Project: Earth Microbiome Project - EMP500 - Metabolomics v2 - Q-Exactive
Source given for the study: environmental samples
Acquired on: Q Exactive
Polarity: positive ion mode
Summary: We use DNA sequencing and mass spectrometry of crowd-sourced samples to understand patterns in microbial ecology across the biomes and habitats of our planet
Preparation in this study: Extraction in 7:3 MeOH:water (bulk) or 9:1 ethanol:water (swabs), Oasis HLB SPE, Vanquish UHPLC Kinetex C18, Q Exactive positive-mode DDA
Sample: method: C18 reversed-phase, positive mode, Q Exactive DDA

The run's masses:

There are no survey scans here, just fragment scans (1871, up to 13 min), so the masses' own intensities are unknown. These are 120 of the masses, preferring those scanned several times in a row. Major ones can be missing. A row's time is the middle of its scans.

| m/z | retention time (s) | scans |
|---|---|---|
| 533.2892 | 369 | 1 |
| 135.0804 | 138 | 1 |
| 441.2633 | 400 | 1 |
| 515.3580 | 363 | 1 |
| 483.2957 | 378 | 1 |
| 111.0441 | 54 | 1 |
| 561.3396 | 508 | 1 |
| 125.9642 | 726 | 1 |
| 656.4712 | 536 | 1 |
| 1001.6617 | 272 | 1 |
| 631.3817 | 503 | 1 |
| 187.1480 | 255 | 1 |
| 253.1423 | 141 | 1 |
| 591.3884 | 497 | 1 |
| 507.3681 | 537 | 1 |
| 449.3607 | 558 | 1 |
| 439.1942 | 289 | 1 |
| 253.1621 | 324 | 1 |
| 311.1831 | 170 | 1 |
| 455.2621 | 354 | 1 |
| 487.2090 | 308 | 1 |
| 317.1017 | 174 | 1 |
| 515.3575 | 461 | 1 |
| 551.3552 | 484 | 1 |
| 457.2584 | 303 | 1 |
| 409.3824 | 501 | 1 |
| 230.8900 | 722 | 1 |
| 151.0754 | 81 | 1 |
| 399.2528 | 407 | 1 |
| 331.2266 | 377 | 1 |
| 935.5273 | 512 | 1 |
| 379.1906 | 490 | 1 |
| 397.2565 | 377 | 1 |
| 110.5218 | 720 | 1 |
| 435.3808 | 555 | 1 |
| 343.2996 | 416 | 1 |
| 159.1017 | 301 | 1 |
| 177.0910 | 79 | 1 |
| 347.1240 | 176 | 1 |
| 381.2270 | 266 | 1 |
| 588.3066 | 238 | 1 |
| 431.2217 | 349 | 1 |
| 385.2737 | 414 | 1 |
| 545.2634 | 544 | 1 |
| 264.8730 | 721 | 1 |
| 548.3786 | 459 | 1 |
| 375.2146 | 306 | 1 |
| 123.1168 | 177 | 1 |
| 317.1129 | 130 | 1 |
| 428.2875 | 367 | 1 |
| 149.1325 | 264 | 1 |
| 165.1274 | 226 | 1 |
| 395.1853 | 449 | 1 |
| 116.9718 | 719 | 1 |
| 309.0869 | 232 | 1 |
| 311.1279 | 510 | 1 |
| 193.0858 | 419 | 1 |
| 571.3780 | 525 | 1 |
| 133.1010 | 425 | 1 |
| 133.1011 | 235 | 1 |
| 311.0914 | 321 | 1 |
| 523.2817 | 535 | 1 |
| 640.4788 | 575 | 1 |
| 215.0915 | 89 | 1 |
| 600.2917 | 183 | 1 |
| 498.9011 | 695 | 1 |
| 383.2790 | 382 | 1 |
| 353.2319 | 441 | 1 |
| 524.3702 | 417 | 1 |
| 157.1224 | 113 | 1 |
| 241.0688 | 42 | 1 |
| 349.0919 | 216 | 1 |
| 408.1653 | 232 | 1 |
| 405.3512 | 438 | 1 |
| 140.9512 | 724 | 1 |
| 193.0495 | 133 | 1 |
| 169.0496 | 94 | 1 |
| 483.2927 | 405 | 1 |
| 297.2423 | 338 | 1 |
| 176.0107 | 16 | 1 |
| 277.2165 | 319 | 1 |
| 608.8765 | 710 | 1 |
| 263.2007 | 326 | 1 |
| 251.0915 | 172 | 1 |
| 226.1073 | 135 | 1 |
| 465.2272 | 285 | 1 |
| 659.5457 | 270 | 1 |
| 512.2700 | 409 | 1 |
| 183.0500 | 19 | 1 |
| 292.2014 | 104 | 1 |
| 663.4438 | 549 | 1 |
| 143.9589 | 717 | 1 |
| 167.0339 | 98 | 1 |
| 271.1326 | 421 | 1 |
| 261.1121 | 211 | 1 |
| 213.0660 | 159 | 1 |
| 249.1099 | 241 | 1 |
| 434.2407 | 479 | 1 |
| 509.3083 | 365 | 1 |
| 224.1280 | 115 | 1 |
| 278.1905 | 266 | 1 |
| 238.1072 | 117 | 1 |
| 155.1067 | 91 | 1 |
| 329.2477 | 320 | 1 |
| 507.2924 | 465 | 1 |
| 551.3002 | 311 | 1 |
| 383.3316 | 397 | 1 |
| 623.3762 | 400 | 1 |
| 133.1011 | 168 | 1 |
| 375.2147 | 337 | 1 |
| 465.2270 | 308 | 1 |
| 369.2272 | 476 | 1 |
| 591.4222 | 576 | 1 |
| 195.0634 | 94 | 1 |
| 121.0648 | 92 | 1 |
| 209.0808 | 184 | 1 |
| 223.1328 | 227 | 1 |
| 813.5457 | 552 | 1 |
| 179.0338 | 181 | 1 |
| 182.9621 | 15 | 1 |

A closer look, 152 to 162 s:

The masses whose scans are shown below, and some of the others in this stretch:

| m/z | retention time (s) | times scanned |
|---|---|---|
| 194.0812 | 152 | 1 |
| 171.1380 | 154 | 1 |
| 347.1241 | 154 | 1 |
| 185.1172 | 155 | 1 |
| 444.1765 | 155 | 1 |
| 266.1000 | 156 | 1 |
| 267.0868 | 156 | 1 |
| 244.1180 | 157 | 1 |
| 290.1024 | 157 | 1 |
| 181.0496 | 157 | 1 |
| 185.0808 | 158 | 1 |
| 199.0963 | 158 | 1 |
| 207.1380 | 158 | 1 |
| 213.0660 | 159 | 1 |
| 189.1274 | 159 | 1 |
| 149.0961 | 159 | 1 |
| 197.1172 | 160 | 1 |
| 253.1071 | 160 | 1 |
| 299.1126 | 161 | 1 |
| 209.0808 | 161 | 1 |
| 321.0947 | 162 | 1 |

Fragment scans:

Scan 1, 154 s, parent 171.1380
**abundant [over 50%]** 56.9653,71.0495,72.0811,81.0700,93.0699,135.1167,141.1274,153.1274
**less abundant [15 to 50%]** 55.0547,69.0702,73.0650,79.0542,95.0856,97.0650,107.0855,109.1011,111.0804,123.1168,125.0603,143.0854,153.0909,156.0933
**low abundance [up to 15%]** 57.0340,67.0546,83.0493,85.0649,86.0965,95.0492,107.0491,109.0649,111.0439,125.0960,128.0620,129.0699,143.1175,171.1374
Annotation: Losses from the precursor: H2O to 153.1274, CH2O to 141.1274, 2 H2O to 135.1167, C2H6O to 125.0960. Low-mass fragments fit 153.1274 C10H17O+, 143.1175 C7H15N2O+, 141.1274 C9H17O+, 125.0960 C8H13O+, 123.1168 C9H15+, 111.0804 C7H11O+, 109.1011 C8H13+, 97.0650 C6H9O+, 95.0856 C7H11+, 85.0649 C5H9O+, 83.0493 C5H7O+, 81.0700 C6H9+, 73.0650 C4H9O+, 71.0495 C4H7O+, 69.0702 C5H9+, 67.0546 C5H7+, 57.0340 C3H5O+, 55.0547 C4H7+. No formula scored well. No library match.

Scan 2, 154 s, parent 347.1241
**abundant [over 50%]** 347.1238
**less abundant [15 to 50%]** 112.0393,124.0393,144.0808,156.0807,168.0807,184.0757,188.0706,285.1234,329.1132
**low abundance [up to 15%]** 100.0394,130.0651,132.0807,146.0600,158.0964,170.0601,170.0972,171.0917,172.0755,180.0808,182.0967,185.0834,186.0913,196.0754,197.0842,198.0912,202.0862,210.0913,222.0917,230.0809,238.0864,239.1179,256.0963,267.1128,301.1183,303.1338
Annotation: Ion C17H19N2O6+; neutral C17H18N2O6, RDBE 10; structure open.
Peaks:
- m/z 347.1238 C17H19N2O6+ (precursor)
- m/z 329.1132 C17H17N2O5+ (loss of H2O)
- m/z 303.1338 C16H19N2O4+ (loss of CO2)
- m/z 301.1183 C16H17N2O4+ (loss of CH2O2)
- m/z 285.1234 C16H17N2O3+ (loss of CH2O3)
- m/z 267.1128 C16H15N2O2+ (loss of CH4O4)
- m/z 256.0963 C15H14NO3+ (loss of C2H5NO3)
- m/z 239.1179 C15H15N2O+
- m/z 238.0864 C15H12NO2+
- m/z 230.0809 C13H12NO3+
- m/z 222.0917 C15H12NO+
- m/z 210.0913 C14H12NO+
- m/z 202.0862 C12H12NO2+
- m/z 198.0912 C13H12NO+
- m/z 197.0842 C13H11NO+•
- m/z 196.0754 C13H10NO+
- m/z 188.0706 C11H10NO2+
- m/z 186.0913 C12H12NO+
- m/z 185.0834 C12H11NO+•
- m/z 184.0757 C12H10NO+
- m/z 182.0967 C13H12N+
- m/z 180.0808 C13H10N+
- m/z 172.0755 C11H10NO+
- m/z 171.0917 C11H11N2+
- m/z 170.0972 C12H12N+
- m/z 170.0601 C11H8NO+
- m/z 168.0807 C12H10N+
- m/z 158.0964 C11H12N+
- m/z 156.0807 C11H10N+
- m/z 146.0600 C9H8NO+
- m/z 144.0808 C10H10N+
- m/z 132.0807 C9H10N+
- m/z 130.0651 C9H8N+
- m/z 124.0393 C6H6NO2+
- m/z 112.0393 C5H6NO2+
- m/z 100.0394 C4H6NO2+

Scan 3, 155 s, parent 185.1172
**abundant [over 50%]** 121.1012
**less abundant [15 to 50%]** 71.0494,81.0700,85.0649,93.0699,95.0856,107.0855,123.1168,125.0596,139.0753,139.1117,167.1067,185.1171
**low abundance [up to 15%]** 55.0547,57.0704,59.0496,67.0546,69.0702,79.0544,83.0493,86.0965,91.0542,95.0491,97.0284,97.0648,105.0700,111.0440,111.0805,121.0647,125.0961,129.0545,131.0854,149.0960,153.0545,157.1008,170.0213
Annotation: Ion C10H17O3+, likely [M+H]+ of C10H16O3; structure open.
Peaks:
- m/z 185.1171 C10H17O3+ (precursor)
- m/z 167.1067 C10H15O2+ (loss of H2O)
- m/z 149.0960 C10H13O+ (loss of 2 H2O)
- m/z 139.1117 C9H15O+ (loss of CH2O2)
- m/z 139.0753 C8H11O2+ (loss of C2H6O)
- m/z 125.0961 C8H13O+ (loss of C2H4O2)
- m/z 125.0596 C7H9O2+ (loss of C3H8O)
- m/z 123.1168 C9H15+ (loss of CH2O3)
- m/z 121.0647 C8H9O+
- m/z 111.0805 C7H11O+ (loss of C3H6O2)
- m/z 111.0440 C6H7O2+ (loss of C4H10O)
- m/z 107.0855 C8H11+ (loss of C2H6O3)
- m/z 97.0648 C6H9O+ (loss of C4H8O2)
- m/z 97.0284 C5H5O2+ (loss of C5H12O)
- m/z 95.0856 C7H11+ (loss of C3H6O3)
- m/z 93.0699 C7H9+ (loss of C3H8O3)
- m/z 91.0542 C7H7+
- m/z 85.0649 C5H9O+
- m/z 83.0493 C5H7O+
- m/z 81.0700 C6H9+
- m/z 79.0544 C6H7+
- m/z 71.0494 C4H7O+
- m/z 69.0702 C5H9+
- m/z 67.0546 C5H7+
- m/z 59.0496 C3H7O+
- m/z 57.0704 C4H9+
- m/z 55.0547 C4H7+

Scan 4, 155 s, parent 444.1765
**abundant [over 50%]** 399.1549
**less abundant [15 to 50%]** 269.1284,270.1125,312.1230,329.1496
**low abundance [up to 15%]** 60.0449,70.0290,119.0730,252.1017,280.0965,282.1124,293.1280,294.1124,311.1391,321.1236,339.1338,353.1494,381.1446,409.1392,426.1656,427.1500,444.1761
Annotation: Ion C22H26N3O7+, likely [M+H]+ of C22H25N3O7; structure open.
Candidates for C22H25N3O7 [M+H]+, with the chance of each:
- COC(=O)C1Cc2ccc(cc2)Oc2cc(ccc2O)CC(N)C(=O)NC(CO)C(=O)N1 (in silico) 12%
- other 88%
Peaks:
- m/z 444.1761 C22H26N3O7+ (precursor)
- m/z 427.1500 C22H23N2O7+ (loss of NH3)
- m/z 426.1656 C22H24N3O6+ (loss of H2O)
- m/z 409.1392 C22H21N2O6+ (loss of H2O + NH3)
- m/z 399.1549 C21H23N2O6+ (loss of CH3NO)
- m/z 381.1446 C21H21N2O5+ (loss of CH5NO2)
- m/z 353.1494 C20H21N2O4+ (loss of C2H5NO3)
- m/z 339.1338 C19H19N2O4+
- m/z 329.1496 C18H21N2O4+
- m/z 321.1236 C19H17N2O3+
- m/z 312.1230 C18H18NO4+
- m/z 311.1391 C18H19N2O3+
- m/z 294.1124 C18H16NO3+
- m/z 293.1280 C18H17N2O2+
- m/z 280.0965 C17H14NO3+
- m/z 270.1125 C16H16NO3+
- m/z 269.1284 C16H17N2O2+
- m/z 252.1017 C16H14NO2+
- m/z 70.0290 C3H4NO+
- m/z 60.0449 C2H6NO+

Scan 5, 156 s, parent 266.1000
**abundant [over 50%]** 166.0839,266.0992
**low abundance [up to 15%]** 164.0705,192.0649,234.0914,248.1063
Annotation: Best ion formula, uncertain: C11H17NNaO5+.
Peaks:
- m/z 266.0992 C11H17NNaO5+ (precursor)
- m/z 192.0649 C10H10NO3+
- m/z 166.0839 C7H13NNaO2+
- m/z 164.0705 C9H10NO2+

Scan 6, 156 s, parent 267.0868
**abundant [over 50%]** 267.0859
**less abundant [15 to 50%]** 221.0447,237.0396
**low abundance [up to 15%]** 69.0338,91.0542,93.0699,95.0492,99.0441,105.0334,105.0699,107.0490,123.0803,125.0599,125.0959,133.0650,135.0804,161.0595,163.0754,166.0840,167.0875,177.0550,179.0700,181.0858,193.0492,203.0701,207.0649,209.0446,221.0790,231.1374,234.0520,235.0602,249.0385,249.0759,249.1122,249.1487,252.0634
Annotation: Best ion formula, uncertain: C13H15O6+.
Peaks:
- m/z 267.0859 C13H15O6+ (precursor)
- m/z 252.0634 C12H12O6+•
- m/z 249.0759 C13H13O5+ (loss of H2O)
- m/z 237.0396 C11H9O6+ (loss of C2H6)
- m/z 235.0602 C12H11O5+ (loss of CH4O)
- m/z 221.0447 C11H9O5+ (loss of C2H6O)
- m/z 209.0446 C10H9O5+ (loss of C3H6O)
- m/z 207.0649 C11H11O4+ (loss of C2H4O2)
- m/z 203.0701 C12H11O3+ (loss of CH2O2 + H2O)
- m/z 193.0492 C10H9O4+ (loss of C3H6O2)
- m/z 181.0858 C10H13O3+ (loss of C3H2O3)
- m/z 179.0700 C10H11O3+ (loss of C3H4O3)
- m/z 177.0550 C10H9O3+ (loss of C3H6O3)
- m/z 163.0754 C10H11O2+
- m/z 161.0595 C10H9O2+
- m/z 135.0804 C9H11O+
- m/z 133.0650 C9H9O+
- m/z 125.0599 C7H9O2+
- m/z 123.0803 C8H11O+
- m/z 107.0490 C7H7O+
- m/z 105.0699 C8H9+
- m/z 105.0334 C7H5O+
- m/z 99.0441 C5H7O2+
- m/z 95.0492 C6H7O+
- m/z 93.0699 C7H9+
- m/z 91.0542 C7H7+
- m/z 69.0338 C4H5O+

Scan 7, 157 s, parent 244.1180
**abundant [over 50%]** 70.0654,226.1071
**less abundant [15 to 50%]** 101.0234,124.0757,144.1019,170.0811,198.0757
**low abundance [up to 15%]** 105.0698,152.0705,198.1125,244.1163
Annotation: [M+H]+ of C11H17NO5, probably 4-(2-ethoxycarbonylpyrrolidin-1-yl)-4-oxobutanoic acid, CCOC(=O)C1CCCN1C(=O)CCC(=O)O. Likely class: Carboxylic acids and derivatives.
Candidates for C11H17NO5 [M+H]+, with the chance of each:
- 4-(2-ethoxycarbonylpyrrolidin-1-yl)-4-oxobutanoic acid, CCOC(=O)C1CCCN1C(=O)CCC(=O)O 80%
- other 20%
Peaks:
- m/z 244.1163 C11H18NO5+ (precursor)
- m/z 226.1071 C11H16NO4+ (loss of H2O)
- m/z 198.1125 C10H16NO3+ (loss of CH2O2)
- m/z 198.0757 C9H12NO4+ (loss of C2H6O)
- m/z 170.0811 C8H12NO3+ (loss of C3H6O2)
- m/z 152.0705 C8H10NO2+ (loss of C3H8O3)
- m/z 144.1019 C7H14NO2+
- m/z 124.0757 C7H10NO+
- m/z 105.0698 C8H9+
- m/z 101.0234 C4H5O3+
- m/z 70.0654 C4H8N+ pyrrolinium (proline/pyrrolidine immonium)

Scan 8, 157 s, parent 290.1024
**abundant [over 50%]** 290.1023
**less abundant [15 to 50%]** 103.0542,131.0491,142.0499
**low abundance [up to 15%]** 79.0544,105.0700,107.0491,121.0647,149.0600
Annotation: Ion C15H16NO5+, likely [M+H]+ of C15H15NO5; structure open. Likely class: Phenylpropanoic acids.
Candidates for C15H15NO5 [M+H]+, with the chance of each:
- O=C(O)C(Cc1ccccc1)n1cc(O)c(=O)cc1CO (in silico) 13%
- other 87%
Peaks:
- m/z 290.1023 C15H16NO5+ (precursor)
- m/z 149.0600 C9H9O2+
- m/z 142.0499 C6H8NO3+
- m/z 131.0491 C9H7O+
- m/z 107.0491 C7H7O+
- m/z 105.0700 C8H9+
- m/z 103.0542 C8H7+
- m/z 79.0544 C6H7+

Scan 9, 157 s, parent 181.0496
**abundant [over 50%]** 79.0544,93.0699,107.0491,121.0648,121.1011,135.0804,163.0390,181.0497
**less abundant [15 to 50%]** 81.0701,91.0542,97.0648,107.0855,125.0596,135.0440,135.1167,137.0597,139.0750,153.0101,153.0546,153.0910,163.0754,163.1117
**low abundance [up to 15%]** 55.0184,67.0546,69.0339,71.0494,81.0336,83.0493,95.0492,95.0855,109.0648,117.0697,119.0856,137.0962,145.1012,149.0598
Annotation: Ion C9H9O4+, likely [M+H]+ of C9H8O4; structure open.
Peaks:
- m/z 181.0497 C9H9O4+ (precursor)
- m/z 163.0390 C9H7O3+ (loss of H2O)
- m/z 153.0546 C8H9O3+ (loss of CO)
- m/z 137.0597 C8H9O2+ (loss of CO2)
- m/z 135.0440 C8H7O2+ (loss of CH2O2)
- m/z 125.0596 C7H9O2+ (loss of C2O2)
- m/z 109.0648 C7H9O+ (loss of C2O3)
- m/z 107.0491 C7H7O+ (loss of C2H2O3)
- m/z 97.0648 C6H9O+ (loss of C3O3)
- m/z 95.0492 C6H7O+ (loss of C3H2O3)
- m/z 93.0699 C7H9+ (loss of C2O4)
- m/z 91.0542 C7H7+ (loss of C2H2O4)
- m/z 83.0493 C5H7O+ (loss of C4H2O3)
- m/z 81.0701 C6H9+ (loss of C3O4)
- m/z 81.0336 C5H5O+
- m/z 79.0544 C6H7+
- m/z 69.0339 C4H5O+
- m/z 67.0546 C5H7+
- m/z 55.0184 C3H3O+

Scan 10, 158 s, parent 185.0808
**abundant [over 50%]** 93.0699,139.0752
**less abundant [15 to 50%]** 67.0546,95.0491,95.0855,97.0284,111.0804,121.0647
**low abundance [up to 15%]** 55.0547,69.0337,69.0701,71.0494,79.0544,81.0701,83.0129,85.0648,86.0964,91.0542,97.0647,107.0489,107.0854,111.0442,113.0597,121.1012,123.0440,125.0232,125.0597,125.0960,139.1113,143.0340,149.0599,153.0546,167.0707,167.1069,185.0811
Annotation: Composition C9H13O4+; not identified further.
Peaks:
- m/z 185.0811 C9H13O4+ (precursor)
- m/z 167.0707 C9H11O3+ (loss of H2O)
- m/z 153.0546 C8H9O3+ (loss of CH4O)
- m/z 149.0599 C9H9O2+ (loss of 2 H2O)
- m/z 143.0340 C6H7O4+ (loss of C3H6)
- m/z 139.0752 C8H11O2+ (loss of CH2O2)
- m/z 125.0597 C7H9O2+ (loss of C2H4O2)
- m/z 125.0232 C6H5O3+ (loss of C3H8O)
- m/z 121.0647 C8H9O+ (loss of CH2O2 + H2O)
- m/z 113.0597 C6H9O2+ (loss of C3H4O2)
- m/z 111.0804 C7H11O+ (loss of C2H2O3)
- m/z 107.0489 C7H7O+ (loss of C2H6O3)
- m/z 97.0647 C6H9O+ (loss of C3H4O3)
- m/z 97.0284 C5H5O2+ (loss of C4H8O2)
- m/z 95.0855 C7H11+ (loss of C2H2O4)
- m/z 95.0491 C6H7O+ (loss of C3H6O3)
- m/z 93.0699 C7H9+ (loss of C2H4O4)
- m/z 91.0542 C7H7+ (loss of C2H6O4)
- m/z 85.0648 C5H9O+
- m/z 81.0701 C6H9+
- m/z 79.0544 C6H7+
- m/z 71.0494 C4H7O+
- m/z 69.0337 C4H5O+
- m/z 67.0546 C5H7+
- m/z 55.0547 C4H7+

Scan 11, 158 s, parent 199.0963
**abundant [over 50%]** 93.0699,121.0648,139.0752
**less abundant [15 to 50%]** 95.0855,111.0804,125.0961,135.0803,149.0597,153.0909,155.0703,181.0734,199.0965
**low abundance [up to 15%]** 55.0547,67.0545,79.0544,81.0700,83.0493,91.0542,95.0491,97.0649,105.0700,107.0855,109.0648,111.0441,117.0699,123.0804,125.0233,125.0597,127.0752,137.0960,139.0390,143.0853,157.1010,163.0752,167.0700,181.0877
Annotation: Ion C10H15O4+, likely [M+H]+ of C10H14O4; structure open.
Peaks:
- m/z 199.0965 C10H15O4+ (precursor)
- m/z 167.0700 C9H11O3+ (loss of CH4O)
- m/z 163.0752 C10H11O2+ (loss of 2 H2O)
- m/z 155.0703 C8H11O3+ (loss of C2H4O)
- m/z 153.0909 C9H13O2+ (loss of CH2O2)
- m/z 149.0597 C9H9O2+
- m/z 139.0752 C8H11O2+ (loss of C2H4O2)
- m/z 139.0390 C7H7O3+ (loss of C3H8O)
- m/z 137.0960 C9H13O+ (loss of CH2O3)
- m/z 135.0803 C9H11O+ (loss of CH2O2 + H2O)
- m/z 125.0961 C8H13O+ (loss of C2H2O3)
- m/z 125.0597 C7H9O2+ (loss of C3H6O2)
- m/z 125.0233 C6H5O3+ (loss of C4H10O)
- m/z 121.0648 C8H9O+ (loss of C2H6O3)
- m/z 117.0699 C9H9+
- m/z 111.0804 C7H11O+ (loss of C3H4O3)
- m/z 111.0441 C6H7O2+ (loss of C4H8O2)
- m/z 109.0648 C7H9O+ (loss of C3H6O3)
- m/z 107.0855 C8H11+ (loss of C2H4O4)
- m/z 97.0649 C6H9O+
- m/z 95.0855 C7H11+
- m/z 95.0491 C6H7O+
- m/z 93.0699 C7H9+
- m/z 91.0542 C7H7+
- m/z 83.0493 C5H7O+
- m/z 81.0700 C6H9+
- m/z 79.0544 C6H7+
- m/z 67.0545 C5H7+

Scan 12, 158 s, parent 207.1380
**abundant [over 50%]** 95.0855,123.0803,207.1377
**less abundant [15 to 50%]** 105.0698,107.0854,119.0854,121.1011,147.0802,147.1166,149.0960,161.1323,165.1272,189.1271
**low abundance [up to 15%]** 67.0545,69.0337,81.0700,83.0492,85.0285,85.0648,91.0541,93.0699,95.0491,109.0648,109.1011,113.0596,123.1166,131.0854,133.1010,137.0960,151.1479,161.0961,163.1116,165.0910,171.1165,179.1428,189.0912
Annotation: Composition C13H19O2+; not identified further.
Candidates for C13H18O2 [M+H]+, with the chance of each:
- 4-Oxo-b-ionone, CC(=O)C=CC1=C(C)C(=O)CCC1(C)C 8%
- 3,5,5-trimethyl-4-[(E)-3-oxobut-1-enyl]cyclohex-2-en-1-one, CC(=O)C=CC1C(C)=CC(=O)CC1(C)C 5%
- other 87%
Peaks:
- m/z 207.1377 C13H19O2+ (precursor)
- m/z 189.1271 C13H17O+ (loss of H2O)
- m/z 179.1428 C12H19O+ (loss of CO)
- m/z 171.1165 C13H15+ (loss of 2 H2O)
- m/z 165.1272 C11H17O+ (loss of C2H2O)
- m/z 165.0910 C10H13O2+ (loss of C3H6)
- m/z 163.1116 C11H15O+ (loss of C2H4O)
- m/z 161.1323 C12H17+ (loss of CH2O2)
- m/z 161.0961 C11H13O+ (loss of C2H6O)
- m/z 151.1479 C11H19+ (loss of C2O2)
- m/z 149.0960 C10H13O+ (loss of C3H6O)
- m/z 147.1166 C11H15+ (loss of C2H4O2)
- m/z 147.0802 C10H11O+ (loss of C3H8O)
- m/z 137.0960 C9H13O+ (loss of C4H6O)
- m/z 133.1010 C10H13+ (loss of C3H6O2)
- m/z 131.0854 C10H11+ (loss of C3H8O2)
- m/z 123.1166 C9H15+ (loss of C4H4O2)
- m/z 123.0803 C8H11O+ (loss of C5H8O)
- m/z 119.0854 C9H11+ (loss of C4H8O2)
- m/z 113.0596 C6H9O2+ (loss of C7H10)
- m/z 109.1011 C8H13+ (loss of C5H6O2)
- m/z 109.0648 C7H9O+ (loss of C6H10O)
- m/z 107.0854 C8H11+
- m/z 105.0698 C8H9+
- m/z 95.0855 C7H11+
- m/z 95.0491 C6H7O+
- m/z 93.0699 C7H9+
- m/z 91.0541 C7H7+
- m/z 85.0648 C5H9O+
- m/z 85.0285 C4H5O2+
- m/z 83.0492 C5H7O+
- m/z 81.0700 C6H9+
- m/z 69.0337 C4H5O+
- m/z 67.0545 C5H7+

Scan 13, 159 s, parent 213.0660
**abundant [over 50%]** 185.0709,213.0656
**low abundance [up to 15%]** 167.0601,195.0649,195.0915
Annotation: Ion C12H9N2O2+, likely [M+H]+ of C12H8N2O2; structure open.
Peaks:
- m/z 213.0656 C12H9N2O2+ (precursor)
- m/z 185.0709 C11H9N2O+ (loss of CO)
- m/z 167.0601 C11H7N2+ (loss of CH2O2)

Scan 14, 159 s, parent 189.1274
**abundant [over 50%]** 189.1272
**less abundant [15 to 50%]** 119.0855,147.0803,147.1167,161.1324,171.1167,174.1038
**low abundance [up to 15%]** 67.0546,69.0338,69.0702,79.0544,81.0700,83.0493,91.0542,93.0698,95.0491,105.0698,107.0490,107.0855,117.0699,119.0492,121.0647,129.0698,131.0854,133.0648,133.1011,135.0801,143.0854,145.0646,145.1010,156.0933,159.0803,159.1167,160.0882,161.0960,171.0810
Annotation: Composition C13H17O+; not identified further.
Peaks:
- m/z 189.1272 C13H17O+ (precursor)
- m/z 174.1038 C12H14O+•
- m/z 171.1167 C13H15+ (loss of H2O)
- m/z 161.1324 C12H17+ (loss of CO)
- m/z 161.0960 C11H13O+ (loss of C2H4)
- m/z 160.0882 C11H12O+•
- m/z 159.1167 C12H15+ (loss of CH2O)
- m/z 159.0803 C11H11O+ (loss of C2H6)
- m/z 156.0933 C12H12+•
- m/z 147.1167 C11H15+ (loss of C2H2O)
- m/z 147.0803 C10H11O+ (loss of C3H6)
- m/z 145.1010 C11H13+ (loss of C2H4O)
- m/z 145.0646 C10H9O+ (loss of C3H8)
- m/z 143.0854 C11H11+ (loss of C2H6O)
- m/z 135.0801 C9H11O+ (loss of C4H6)
- m/z 133.1011 C10H13+ (loss of C3H4O)
- m/z 133.0648 C9H9O+ (loss of C4H8)
- m/z 131.0854 C10H11+ (loss of C3H6O)
- m/z 129.0698 C10H9+ (loss of C3H8O)
- m/z 121.0647 C8H9O+ (loss of C5H8)
- m/z 119.0855 C9H11+ (loss of C4H6O)
- m/z 119.0492 C8H7O+ (loss of C5H10)
- m/z 117.0699 C9H9+ (loss of C4H8O)
- m/z 107.0855 C8H11+ (loss of C5H6O)
- m/z 107.0490 C7H7O+ (loss of C6H10)
- m/z 105.0698 C8H9+ (loss of C5H8O)
- m/z 95.0491 C6H7O+ (loss of C7H10)
- m/z 93.0698 C7H9+ (loss of C6H8O)
- m/z 91.0542 C7H7+ (loss of C6H10O)
- m/z 83.0493 C5H7O+
- m/z 81.0700 C6H9+
- m/z 79.0544 C6H7+
- m/z 69.0702 C5H9+
- m/z 69.0338 C4H5O+
- m/z 67.0546 C5H7+

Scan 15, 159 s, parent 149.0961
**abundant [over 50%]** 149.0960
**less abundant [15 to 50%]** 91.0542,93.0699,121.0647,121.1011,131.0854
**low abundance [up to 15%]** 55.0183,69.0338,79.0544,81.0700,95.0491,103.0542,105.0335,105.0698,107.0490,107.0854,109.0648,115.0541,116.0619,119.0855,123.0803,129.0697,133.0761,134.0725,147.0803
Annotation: Comes out with scan 3, and together they fit one molecule, C10H16O3, as [M+H]+ there and [M+H-2H2O]+ here. So this ion is probably C10H13O+.
Peaks:
- m/z 149.0960 C10H13O+ (precursor)
- m/z 131.0854 C10H11+ (loss of H2O)
- m/z 123.0803 C8H11O+ (loss of C2H2)
- m/z 121.0647 C8H9O+ (loss of C2H4)
- m/z 119.0855 C9H11+ (loss of CH2O)
- m/z 116.0619 C9H8+•
- m/z 115.0541 C9H7+
- m/z 109.0648 C7H9O+ (loss of C3H4)
- m/z 107.0854 C8H11+ (loss of C2H2O)
- m/z 107.0490 C7H7O+ (loss of C3H6)
- m/z 105.0698 C8H9+ (loss of C2H4O)
- m/z 105.0335 C7H5O+ (loss of C3H8)
- m/z 103.0542 C8H7+ (loss of C2H6O)
- m/z 95.0491 C6H7O+ (loss of C4H6)
- m/z 93.0699 C7H9+ (loss of C3H4O)
- m/z 91.0542 C7H7+ (loss of C3H6O)
- m/z 81.0700 C6H9+ (loss of C4H4O)
- m/z 79.0544 C6H7+ (loss of C4H6O)
- m/z 69.0338 C4H5O+ (loss of C6H8)
- m/z 55.0183 C3H3O+ (loss of C7H10)

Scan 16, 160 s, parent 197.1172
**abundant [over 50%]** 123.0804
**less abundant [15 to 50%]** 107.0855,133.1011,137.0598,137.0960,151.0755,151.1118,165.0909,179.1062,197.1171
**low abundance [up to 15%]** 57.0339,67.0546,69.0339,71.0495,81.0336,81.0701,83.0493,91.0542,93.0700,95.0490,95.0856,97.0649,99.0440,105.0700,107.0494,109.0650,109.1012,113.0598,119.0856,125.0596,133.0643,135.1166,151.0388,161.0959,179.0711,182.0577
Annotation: Composition C11H17O3+; not identified further.
Peaks:
- m/z 197.1171 C11H17O3+ (precursor)
- m/z 179.1062 C11H15O2+ (loss of H2O)
- m/z 165.0909 C10H13O2+ (loss of CH4O)
- m/z 161.0959 C11H13O+ (loss of 2 H2O)
- m/z 151.1118 C10H15O+ (loss of CH2O2)
- m/z 151.0755 C9H11O2+ (loss of C2H6O)
- m/z 137.0960 C9H13O+ (loss of C2H4O2)
- m/z 137.0598 C8H9O2+ (loss of C3H8O)
- m/z 135.1166 C10H15+ (loss of CH2O3)
- m/z 133.1011 C10H13+ (loss of CH2O2 + H2O)
- m/z 133.0643 C9H9O+
- m/z 125.0596 C7H9O2+ (loss of C4H8O)
- m/z 123.0804 C8H11O+ (loss of C3H6O2)
- m/z 119.0856 C9H11+ (loss of C2H6O3)
- m/z 113.0598 C6H9O2+ (loss of C5H8O)
- m/z 109.1012 C8H13+ (loss of C3H4O3)
- m/z 109.0650 C7H9O+ (loss of C4H8O2)
- m/z 107.0855 C8H11+ (loss of C3H6O3)
- m/z 107.0494 C7H7O+ (loss of C4H10O2)
- m/z 105.0700 C8H9+ (loss of C3H8O3)
- m/z 99.0440 C5H7O2+ (loss of C6H10O)
- m/z 97.0649 C6H9O+
- m/z 95.0856 C7H11+
- m/z 95.0490 C6H7O+
- m/z 93.0700 C7H9+
- m/z 91.0542 C7H7+
- m/z 83.0493 C5H7O+
- m/z 81.0701 C6H9+
- m/z 81.0336 C5H5O+
- m/z 71.0495 C4H7O+
- m/z 69.0339 C4H5O+
- m/z 67.0546 C5H7+
- m/z 57.0339 C3H5O+

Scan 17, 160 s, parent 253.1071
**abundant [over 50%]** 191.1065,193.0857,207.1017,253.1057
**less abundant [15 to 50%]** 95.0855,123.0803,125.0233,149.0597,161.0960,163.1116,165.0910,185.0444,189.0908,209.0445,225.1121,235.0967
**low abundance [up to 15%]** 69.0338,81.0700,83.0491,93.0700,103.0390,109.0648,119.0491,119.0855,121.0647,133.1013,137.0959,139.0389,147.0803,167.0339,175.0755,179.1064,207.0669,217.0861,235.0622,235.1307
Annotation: Composition C13H17O5+; not identified further.
Peaks:
- m/z 253.1057 C13H17O5+ (precursor)
- m/z 235.0967 C13H15O4+ (loss of H2O)
- m/z 225.1121 C12H17O4+ (loss of CO)
- m/z 217.0861 C13H13O3+ (loss of 2 H2O)
- m/z 209.0445 C10H9O5+ (loss of C3H8)
- m/z 207.1017 C12H15O3+ (loss of CH2O2)
- m/z 193.0857 C11H13O3+ (loss of C2H4O2)
- m/z 191.1065 C12H15O2+ (loss of CH2O3)
- m/z 189.0908 C12H13O2+ (loss of CH2O2 + H2O)
- m/z 185.0444 C8H9O5+ (loss of C5H8)
- m/z 179.1064 C11H15O2+ (loss of C2H2O3)
- m/z 175.0755 C11H11O2+ (loss of C2H6O3)
- m/z 167.0339 C8H7O4+ (loss of C5H10O)
- m/z 165.0910 C10H13O2+ (loss of C3H4O3)
- m/z 163.1116 C11H15O+ (loss of C2H2O4)
- m/z 161.0960 C11H13O+ (loss of C2H4O4)
- m/z 149.0597 C9H9O2+
- m/z 147.0803 C10H11O+
- m/z 139.0389 C7H7O3+
- m/z 137.0959 C9H13O+
- m/z 133.1013 C10H13+
- m/z 125.0233 C6H5O3+
- m/z 123.0803 C8H11O+
- m/z 121.0647 C8H9O+
- m/z 119.0855 C9H11+
- m/z 119.0491 C8H7O+
- m/z 109.0648 C7H9O+
- m/z 103.0390 C4H7O3+
- m/z 95.0855 C7H11+
- m/z 93.0700 C7H9+
- m/z 83.0491 C5H7O+
- m/z 81.0700 C6H9+
- m/z 69.0338 C4H5O+

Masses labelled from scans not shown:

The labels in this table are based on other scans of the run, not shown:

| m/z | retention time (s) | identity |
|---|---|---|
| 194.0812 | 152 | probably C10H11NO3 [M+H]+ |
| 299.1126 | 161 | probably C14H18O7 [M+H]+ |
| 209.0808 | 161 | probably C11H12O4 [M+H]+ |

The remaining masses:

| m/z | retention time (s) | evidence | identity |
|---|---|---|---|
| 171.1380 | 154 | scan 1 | unassigned |
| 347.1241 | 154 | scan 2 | C17H19N2O6+ |
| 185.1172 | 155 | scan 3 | probably C10H16O3 [M+H]+ |
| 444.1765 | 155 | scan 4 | probably C22H25N3O7 [M+H]+ |
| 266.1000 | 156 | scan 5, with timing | probably [M+Na]+ of the molecule that gives 244.1180 (C11H17NO5) |
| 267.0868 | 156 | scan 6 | tentatively C13H15O6+ |
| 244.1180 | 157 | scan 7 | likely 4-(2-ethoxycarbonylpyrrolidin-1-yl)-4-oxobutanoic acid, C11H17NO5 [M+H]+ |
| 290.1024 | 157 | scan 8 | probably C15H15NO5 [M+H]+ |
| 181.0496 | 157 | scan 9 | probably C9H8O4 [M+H]+ |
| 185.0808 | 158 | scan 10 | C9H13O4+ |
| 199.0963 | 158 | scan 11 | probably C10H14O4 [M+H]+ |
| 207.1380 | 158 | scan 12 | C13H19O2+ |
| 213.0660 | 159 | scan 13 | probably C12H8N2O2 [M+H]+ |
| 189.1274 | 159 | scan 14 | C13H17O+ |
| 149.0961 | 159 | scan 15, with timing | probably [M+H-2H2O]+ of the molecule that gives 185.1172 (C10H16O3) |
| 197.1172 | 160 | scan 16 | C11H17O3+ |
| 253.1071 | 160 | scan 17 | C13H17O5+ |
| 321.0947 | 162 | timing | probably [M+Na]+ of the molecule that gives 299.1126 (C14H18O7) |

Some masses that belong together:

- At 155 s, 2 masses probably come from one molecule, C10H16O3: 185.1172 [M+H]+ and 149.0961 [M+H-2H2O]+.
- At 157 s, 2 masses probably come from one molecule, likely 4-(2-ethoxycarbonylpyrrolidin-1-yl)-4-oxobutanoic acid (C11H17NO5): 244.1180 [M+H]+ and 266.1000 [M+Na]+.
- At 161 s, 2 masses probably come from one molecule, C14H18O7: 299.1126 [M+H]+ and 321.0947 [M+Na]+.